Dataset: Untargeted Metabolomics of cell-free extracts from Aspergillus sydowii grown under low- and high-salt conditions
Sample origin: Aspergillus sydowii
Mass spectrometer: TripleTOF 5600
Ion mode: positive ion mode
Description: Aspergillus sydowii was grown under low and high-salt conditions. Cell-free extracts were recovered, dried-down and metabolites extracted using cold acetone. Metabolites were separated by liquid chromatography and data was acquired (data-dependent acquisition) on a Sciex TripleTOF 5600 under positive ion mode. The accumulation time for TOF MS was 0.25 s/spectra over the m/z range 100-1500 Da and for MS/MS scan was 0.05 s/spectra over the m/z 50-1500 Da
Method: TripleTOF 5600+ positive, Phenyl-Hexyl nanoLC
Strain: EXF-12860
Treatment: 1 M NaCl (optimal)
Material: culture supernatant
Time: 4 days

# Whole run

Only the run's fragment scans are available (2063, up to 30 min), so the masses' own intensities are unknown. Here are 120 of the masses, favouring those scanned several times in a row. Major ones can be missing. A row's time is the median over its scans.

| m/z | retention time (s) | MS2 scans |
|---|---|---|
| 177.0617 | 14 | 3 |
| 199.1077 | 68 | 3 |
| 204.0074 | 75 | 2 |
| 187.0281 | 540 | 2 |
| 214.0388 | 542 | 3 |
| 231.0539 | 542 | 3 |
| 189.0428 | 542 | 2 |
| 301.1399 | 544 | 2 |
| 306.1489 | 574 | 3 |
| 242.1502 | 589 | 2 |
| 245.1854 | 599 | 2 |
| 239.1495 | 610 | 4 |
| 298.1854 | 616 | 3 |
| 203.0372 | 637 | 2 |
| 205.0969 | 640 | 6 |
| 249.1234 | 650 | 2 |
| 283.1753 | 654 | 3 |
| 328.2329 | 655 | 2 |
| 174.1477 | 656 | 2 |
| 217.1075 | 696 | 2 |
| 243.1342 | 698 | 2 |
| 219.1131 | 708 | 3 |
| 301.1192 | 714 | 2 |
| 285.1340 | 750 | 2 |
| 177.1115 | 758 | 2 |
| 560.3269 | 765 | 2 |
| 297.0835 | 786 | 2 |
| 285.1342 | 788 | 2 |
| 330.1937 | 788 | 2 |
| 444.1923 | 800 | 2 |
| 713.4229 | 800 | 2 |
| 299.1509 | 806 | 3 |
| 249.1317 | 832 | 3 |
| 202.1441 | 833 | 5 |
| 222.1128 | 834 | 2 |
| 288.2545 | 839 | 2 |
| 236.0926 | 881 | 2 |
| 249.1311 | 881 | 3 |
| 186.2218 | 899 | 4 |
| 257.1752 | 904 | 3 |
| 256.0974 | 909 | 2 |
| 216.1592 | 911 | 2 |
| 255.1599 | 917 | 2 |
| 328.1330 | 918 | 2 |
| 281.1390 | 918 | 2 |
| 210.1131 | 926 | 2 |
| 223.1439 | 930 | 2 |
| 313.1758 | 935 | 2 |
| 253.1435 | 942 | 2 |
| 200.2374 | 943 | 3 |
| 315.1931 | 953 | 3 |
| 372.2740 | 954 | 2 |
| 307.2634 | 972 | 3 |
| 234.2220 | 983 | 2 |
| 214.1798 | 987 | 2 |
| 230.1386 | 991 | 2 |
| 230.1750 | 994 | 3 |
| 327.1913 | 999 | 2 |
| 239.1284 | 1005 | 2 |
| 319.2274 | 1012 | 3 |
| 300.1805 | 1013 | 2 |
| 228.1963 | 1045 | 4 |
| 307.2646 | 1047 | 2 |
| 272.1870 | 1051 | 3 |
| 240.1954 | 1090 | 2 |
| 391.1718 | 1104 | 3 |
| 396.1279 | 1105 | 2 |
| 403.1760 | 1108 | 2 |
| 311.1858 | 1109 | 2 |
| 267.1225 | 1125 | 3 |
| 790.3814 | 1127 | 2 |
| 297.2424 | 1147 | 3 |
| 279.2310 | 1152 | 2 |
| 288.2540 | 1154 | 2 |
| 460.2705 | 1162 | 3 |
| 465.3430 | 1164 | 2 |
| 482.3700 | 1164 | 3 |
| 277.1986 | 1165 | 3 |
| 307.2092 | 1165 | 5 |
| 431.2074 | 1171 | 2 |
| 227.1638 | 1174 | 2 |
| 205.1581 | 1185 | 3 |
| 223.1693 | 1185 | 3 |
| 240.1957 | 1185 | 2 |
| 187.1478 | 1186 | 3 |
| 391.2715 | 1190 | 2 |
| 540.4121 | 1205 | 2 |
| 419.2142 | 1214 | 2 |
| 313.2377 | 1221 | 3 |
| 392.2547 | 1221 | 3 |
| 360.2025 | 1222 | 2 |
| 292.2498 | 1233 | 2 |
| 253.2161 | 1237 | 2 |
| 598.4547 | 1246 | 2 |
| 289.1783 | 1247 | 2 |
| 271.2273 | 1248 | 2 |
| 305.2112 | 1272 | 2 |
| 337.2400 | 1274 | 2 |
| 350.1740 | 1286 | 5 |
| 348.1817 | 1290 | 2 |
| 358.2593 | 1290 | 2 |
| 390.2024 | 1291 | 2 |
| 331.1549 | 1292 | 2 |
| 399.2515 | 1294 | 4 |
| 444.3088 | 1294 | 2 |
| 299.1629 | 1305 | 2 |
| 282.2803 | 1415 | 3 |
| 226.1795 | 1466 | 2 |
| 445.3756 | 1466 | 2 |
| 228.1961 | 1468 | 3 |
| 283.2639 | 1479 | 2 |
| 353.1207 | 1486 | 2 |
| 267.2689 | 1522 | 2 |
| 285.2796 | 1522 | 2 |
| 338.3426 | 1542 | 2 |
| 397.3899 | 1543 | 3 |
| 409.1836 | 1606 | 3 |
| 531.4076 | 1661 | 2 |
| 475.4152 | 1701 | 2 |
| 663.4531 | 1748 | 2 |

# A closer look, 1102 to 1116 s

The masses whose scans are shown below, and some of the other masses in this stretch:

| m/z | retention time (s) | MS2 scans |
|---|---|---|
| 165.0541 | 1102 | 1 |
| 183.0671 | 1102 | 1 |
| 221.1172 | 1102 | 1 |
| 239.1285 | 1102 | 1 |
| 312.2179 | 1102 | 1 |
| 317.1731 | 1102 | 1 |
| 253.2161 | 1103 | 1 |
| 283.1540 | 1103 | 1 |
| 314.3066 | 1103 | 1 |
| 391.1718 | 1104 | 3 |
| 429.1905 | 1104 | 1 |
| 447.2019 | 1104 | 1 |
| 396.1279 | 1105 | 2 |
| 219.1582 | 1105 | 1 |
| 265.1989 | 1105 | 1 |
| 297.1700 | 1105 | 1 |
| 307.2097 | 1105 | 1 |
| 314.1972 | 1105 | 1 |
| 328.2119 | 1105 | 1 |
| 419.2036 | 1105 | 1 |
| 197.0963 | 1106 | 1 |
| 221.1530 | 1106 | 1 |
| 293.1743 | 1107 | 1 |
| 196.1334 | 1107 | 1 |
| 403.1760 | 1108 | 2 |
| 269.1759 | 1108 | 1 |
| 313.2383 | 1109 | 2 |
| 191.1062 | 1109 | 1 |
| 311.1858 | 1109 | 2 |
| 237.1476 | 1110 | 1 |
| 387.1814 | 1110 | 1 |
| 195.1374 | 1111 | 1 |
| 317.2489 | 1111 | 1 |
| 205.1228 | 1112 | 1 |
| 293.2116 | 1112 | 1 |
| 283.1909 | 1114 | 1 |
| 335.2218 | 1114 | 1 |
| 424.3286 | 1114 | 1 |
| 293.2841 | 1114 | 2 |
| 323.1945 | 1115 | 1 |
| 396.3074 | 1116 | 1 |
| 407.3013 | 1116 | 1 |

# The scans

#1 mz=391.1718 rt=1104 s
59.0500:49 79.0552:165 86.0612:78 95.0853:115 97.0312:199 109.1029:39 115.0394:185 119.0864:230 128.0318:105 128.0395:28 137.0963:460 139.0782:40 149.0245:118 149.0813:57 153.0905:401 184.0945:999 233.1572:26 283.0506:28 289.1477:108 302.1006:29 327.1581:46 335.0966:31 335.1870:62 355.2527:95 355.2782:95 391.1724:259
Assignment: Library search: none. Formula: undetermined. Low-mass fragments fit 119.0864 C9H11+, 115.0394 C5H7O3+, 95.0853 C7H11+, 86.0612 C4H8NO+, 79.0552 C6H7+.

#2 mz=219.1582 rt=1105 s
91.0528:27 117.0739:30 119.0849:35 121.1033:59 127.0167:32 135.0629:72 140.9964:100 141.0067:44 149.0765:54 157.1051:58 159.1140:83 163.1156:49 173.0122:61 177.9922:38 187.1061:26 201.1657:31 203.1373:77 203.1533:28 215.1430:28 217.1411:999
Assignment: Best ion formula, uncertain: C11H23O4+. May be an in-source fragment.

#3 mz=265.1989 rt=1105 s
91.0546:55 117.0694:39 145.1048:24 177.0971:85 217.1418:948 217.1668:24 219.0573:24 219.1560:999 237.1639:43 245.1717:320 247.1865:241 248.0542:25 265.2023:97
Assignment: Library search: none. Formula: undetermined. Neutral losses: C2H6O to 219.1560. Low-mass fragments fit 91.0546 C7H7+.

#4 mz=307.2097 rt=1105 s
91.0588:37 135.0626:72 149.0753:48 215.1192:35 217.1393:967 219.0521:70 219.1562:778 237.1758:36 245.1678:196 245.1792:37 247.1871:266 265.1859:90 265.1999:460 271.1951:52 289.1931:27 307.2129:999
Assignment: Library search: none. Formula: undetermined. Neutral losses: C2H2O to 265.1999, C2H4O2 to 247.1871.

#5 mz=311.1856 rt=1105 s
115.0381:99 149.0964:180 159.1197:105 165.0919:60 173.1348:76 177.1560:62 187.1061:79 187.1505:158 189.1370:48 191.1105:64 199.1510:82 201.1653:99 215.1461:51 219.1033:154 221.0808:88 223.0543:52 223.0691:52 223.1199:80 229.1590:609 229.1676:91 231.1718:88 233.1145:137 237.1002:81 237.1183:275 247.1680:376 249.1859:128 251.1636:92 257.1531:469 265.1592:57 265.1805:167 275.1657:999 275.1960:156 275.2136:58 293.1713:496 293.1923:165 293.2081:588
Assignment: C17H27O5+; most likely C17H26O5 as [M+H]+. No structure assigned. (p = 0.83).
Peak formulas, by exact mass: m/z 115.0381 C5H7O3+; m/z 149.0964 C10H13O+; m/z 165.0919 C10H13O2+; m/z 201.1653 C15H21+; m/z 229.1590 C16H21O+; m/z 247.1680 C16H23O2+ (CH2O2 + H2O lost); m/z 249.1859 C16H25O2+ (CH2O3 lost); m/z 251.1636 C15H23O3+ (C2H4O2 lost); m/z 257.1531 C17H21O2+ (3 H2O lost); m/z 265.1805 C16H25O3+ (CH2O2 lost); m/z 275.1657 C17H23O3+ (2 H2O lost)
Ranked candidates for C17H26O5 [M+H]+: CC(C)CC12CCC3C(C)CCC4CC(=O)OC(O1)C43OO2 0.19; CCCC1C(=O)OC2OC3(C)CCC4C(C)CCC1C24OO3 0.14; not listed 0.67

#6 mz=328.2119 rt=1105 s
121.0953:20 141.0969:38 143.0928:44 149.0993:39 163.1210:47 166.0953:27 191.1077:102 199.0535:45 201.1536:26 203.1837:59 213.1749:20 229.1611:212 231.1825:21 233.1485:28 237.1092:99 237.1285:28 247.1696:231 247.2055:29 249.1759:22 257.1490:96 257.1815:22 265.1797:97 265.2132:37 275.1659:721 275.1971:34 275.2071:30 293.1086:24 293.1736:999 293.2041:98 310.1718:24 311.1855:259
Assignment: Comes out with scan 5, and the two masses fit one molecule, C17H26O5, as [M+H]+ there and [M+NH4]+ here. The ion is then C17H30NO5+.
Peak formulas, by exact mass: m/z 247.1696 C16H23O2+; m/z 265.1797 C16H25O3+ (CH5NO2 lost); m/z 275.1659 C17H23O3+ (2 H2O + NH3 lost); m/z 293.1736 C17H25O4+ (H2O + NH3 lost); m/z 311.1855 C17H27O5+ (NH3 lost)

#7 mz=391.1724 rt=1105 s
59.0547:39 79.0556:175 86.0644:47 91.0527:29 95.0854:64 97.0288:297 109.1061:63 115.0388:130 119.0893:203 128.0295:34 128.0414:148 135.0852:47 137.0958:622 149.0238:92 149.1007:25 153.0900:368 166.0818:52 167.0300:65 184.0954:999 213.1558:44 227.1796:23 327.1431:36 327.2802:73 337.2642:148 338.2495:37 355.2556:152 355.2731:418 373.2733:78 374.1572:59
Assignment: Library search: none. Formula: undetermined. Low-mass fragments fit 115.0388 C5H7O3+, 95.0854 C7H11+, 79.0556 C6H7+.

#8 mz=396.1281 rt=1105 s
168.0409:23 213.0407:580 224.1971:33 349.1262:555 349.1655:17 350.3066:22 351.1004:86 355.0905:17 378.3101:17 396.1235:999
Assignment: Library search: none. Formula candidates: C18H22NO9+ 0.55.

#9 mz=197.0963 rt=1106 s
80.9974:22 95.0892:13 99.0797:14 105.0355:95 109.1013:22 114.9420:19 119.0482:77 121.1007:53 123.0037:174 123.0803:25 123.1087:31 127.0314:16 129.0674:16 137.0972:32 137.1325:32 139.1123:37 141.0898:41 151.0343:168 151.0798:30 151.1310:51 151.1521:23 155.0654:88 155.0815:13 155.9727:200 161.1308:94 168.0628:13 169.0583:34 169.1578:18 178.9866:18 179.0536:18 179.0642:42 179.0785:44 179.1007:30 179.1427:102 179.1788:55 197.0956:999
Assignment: Best ion formula, uncertain: C14H13O+. This spectrum alone may not be enough to confirm it.

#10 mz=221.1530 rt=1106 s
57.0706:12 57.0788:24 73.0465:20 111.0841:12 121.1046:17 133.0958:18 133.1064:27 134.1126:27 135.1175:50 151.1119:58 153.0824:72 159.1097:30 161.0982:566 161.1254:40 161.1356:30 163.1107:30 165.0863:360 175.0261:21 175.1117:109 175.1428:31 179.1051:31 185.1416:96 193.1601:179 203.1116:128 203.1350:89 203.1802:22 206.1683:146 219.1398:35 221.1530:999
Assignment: Best ion formula, uncertain: C14H21O2+.

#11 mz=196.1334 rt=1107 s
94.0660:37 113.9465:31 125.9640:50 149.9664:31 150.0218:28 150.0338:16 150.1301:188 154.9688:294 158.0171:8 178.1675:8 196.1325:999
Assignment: Best ion formula, uncertain: C11H18NO2+.

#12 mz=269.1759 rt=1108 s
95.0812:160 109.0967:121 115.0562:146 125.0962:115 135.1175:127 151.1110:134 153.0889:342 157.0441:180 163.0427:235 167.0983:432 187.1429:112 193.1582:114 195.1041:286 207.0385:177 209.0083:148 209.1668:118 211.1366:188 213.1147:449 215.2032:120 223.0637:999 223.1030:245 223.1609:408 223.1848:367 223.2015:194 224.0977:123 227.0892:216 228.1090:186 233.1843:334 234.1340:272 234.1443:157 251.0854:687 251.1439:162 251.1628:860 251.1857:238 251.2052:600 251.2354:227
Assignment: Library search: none. Formula: undetermined. Neutral losses: C4H8 to 213.1147. Low-mass fragments fit 135.1175 C10H15+.

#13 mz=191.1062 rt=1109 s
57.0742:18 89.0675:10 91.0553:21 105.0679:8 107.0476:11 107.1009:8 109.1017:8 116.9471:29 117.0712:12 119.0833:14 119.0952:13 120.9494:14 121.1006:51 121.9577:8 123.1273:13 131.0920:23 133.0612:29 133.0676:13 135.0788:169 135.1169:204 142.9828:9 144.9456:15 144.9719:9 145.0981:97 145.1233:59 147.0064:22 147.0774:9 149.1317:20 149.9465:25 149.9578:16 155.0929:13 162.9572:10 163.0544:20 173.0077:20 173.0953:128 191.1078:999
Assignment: C12H15O2+; most likely C12H14O2 as [M+H]+. No structure assigned.

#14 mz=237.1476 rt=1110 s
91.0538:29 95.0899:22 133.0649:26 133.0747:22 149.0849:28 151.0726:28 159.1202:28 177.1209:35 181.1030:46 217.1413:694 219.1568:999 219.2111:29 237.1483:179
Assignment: Best ion formula, uncertain: C12H22NaO3+. This ion alone may not settle the call. Much of the strong signal is not assigned to this ion.

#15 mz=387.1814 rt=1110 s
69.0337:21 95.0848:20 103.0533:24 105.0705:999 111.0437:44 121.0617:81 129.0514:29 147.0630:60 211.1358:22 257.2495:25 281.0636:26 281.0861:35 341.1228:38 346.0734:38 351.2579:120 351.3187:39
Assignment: C22H27O6+; most likely C22H26O6 as [M+H]+. No structure assigned. A better scan would help confirm this. (p = 0.70).
Peak formulas, by exact mass: m/z 105.0705 C8H9+; m/z 111.0437 C6H7O2+
Ranked candidates for C22H26O6 [M+H]+: Cc1ccc(C2OC3COC(c4ccc(C)cc4)OC3C(C(O)CO)O2)cc1 0.24; Cc1cccc(C2OC3COC(c4cccc(C)c4)OC3C(C(O)CO)O2)c1 0.04; Cc1ccc(C2OC3COC(c4ccccc4C)OC3C(C(O)CO)O2)cc1 0.03; Cc1ccccc1C1OC2COC(c3ccccc3C)OC2C(C(O)CO)O1 0.03; not listed 0.66

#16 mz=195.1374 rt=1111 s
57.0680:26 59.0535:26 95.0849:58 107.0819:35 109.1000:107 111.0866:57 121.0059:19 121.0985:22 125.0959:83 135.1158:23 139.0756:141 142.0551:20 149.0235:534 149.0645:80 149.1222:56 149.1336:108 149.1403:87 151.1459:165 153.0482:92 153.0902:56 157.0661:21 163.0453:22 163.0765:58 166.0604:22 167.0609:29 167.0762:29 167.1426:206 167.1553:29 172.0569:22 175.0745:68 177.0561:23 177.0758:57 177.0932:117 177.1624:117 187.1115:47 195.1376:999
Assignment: Ion formula C12H19O2+; adduct and structure open. A better scan would help confirm this.

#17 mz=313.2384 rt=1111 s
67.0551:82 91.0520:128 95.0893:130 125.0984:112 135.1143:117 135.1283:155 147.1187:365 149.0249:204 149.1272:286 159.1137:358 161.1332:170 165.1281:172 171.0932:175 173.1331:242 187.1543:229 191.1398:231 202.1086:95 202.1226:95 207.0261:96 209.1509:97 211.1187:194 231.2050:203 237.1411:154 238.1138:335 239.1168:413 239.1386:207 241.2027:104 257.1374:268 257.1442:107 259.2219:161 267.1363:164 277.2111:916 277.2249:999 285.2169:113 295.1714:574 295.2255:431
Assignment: Best ion formula, uncertain: C18H33O4+. Much of the strong signal is not assigned to this ion.

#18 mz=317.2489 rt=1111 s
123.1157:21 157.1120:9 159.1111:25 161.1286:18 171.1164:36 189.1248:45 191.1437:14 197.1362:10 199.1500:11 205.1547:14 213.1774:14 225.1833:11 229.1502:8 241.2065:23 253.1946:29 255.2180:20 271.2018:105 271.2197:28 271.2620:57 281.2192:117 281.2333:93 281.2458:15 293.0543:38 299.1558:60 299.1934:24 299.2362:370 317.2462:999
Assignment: C21H33O2+; most likely C21H32O2 as [M+H]+. No structure assigned.

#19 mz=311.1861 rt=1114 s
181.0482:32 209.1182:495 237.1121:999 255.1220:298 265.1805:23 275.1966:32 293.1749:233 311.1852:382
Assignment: C17H27O5+; most likely C17H26O5 as [M+H]+. No structure assigned. (p = 0.82).
Peak formulas, by exact mass: m/z 209.1182 C12H17O3+; m/z 237.1121 C13H17O4+ (C4H10O lost); m/z 255.1220 C13H19O5+ (C4H8 lost); m/z 293.1749 C17H25O4+ (H2O lost); m/z 311.1852 C17H27O5+ precursor

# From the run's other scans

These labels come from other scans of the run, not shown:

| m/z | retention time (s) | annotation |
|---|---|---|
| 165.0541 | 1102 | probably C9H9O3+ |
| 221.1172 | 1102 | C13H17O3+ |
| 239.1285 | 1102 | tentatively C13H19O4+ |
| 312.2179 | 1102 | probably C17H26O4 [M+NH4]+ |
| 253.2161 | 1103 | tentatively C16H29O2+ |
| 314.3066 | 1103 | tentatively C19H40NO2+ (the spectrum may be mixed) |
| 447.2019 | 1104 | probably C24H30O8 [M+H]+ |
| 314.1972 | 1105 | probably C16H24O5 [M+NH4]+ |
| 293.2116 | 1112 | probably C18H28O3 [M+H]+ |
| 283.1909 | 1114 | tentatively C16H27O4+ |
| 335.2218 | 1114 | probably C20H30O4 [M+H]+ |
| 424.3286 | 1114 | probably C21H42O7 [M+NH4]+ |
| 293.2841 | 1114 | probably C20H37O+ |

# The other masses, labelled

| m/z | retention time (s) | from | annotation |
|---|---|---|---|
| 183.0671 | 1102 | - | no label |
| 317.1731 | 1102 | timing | probably [M+Na]+ of the molecule that gives 312.2179 (C17H26O4) |
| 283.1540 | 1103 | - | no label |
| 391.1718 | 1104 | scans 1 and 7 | no label |
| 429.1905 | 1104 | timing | probably [M+H-H2O]+ of the molecule that gives 447.2019 (C24H30O8) |
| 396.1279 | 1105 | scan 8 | no label |
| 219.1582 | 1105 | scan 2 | tentatively C11H23O4+ |
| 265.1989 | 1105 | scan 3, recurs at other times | no label (perhaps background, or a peak's tail) |
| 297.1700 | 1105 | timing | probably [M+H]+ of the molecule that gives 314.1972 (C16H24O5) |
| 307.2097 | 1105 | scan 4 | no label |
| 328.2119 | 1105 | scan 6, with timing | probably [M+NH4]+ of the molecule that gives 311.1858 (C17H26O5) |
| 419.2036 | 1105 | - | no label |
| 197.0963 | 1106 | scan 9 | tentatively C14H13O+ |
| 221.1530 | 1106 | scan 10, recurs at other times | tentatively C14H21O2+ (perhaps background, or a peak's tail) |
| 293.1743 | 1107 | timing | probably [M+H-H2O]+ of the molecule that gives 311.1858 (C17H26O5) |
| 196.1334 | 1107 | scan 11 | tentatively C11H18NO2+ |
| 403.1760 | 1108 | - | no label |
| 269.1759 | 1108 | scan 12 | no label |
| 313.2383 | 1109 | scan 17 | tentatively C18H33O4+ (the spectrum may be mixed) |
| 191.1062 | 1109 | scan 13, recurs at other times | probably C12H14O2 [M+H]+ (perhaps background, or a peak's tail) |
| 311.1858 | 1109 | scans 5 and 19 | probably C17H26O5 [M+H]+ |
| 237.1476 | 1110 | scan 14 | tentatively C12H22NaO3+ (the spectrum may be mixed) |
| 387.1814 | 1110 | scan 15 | probably C22H26O6 [M+H]+ |
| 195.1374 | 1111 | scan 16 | probably C12H19O2+ |
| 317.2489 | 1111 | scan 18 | probably C21H32O2 [M+H]+ |
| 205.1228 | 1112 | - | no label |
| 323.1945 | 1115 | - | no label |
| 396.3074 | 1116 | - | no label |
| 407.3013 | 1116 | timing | probably [M+H]+ of the molecule that gives 424.3286 (C21H42O7) |

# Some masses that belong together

- At 1102 s, 2 masses probably come from one molecule, C17H26O4: 312.2179 [M+NH4]+ and 317.1731 [M+Na]+.
- At 1104 s, 2 masses probably come from one molecule, C24H30O8: 447.2019 [M+H]+ and 429.1905 [M+H-H2O]+.
- At 1105 s, 2 masses probably come from one molecule, C16H24O5: 314.1972 [M+NH4]+ and 297.1700 [M+H]+.
- At 1109 s, 3 masses probably come from one molecule, C17H26O5: 311.1858 [M+H]+, 328.2119 [M+NH4]+ and 293.1743 [M+H-H2O]+.
- At 1114 s, 2 masses probably come from one molecule, C21H42O7: 424.3286 [M+NH4]+ and 407.3013 [M+H]+.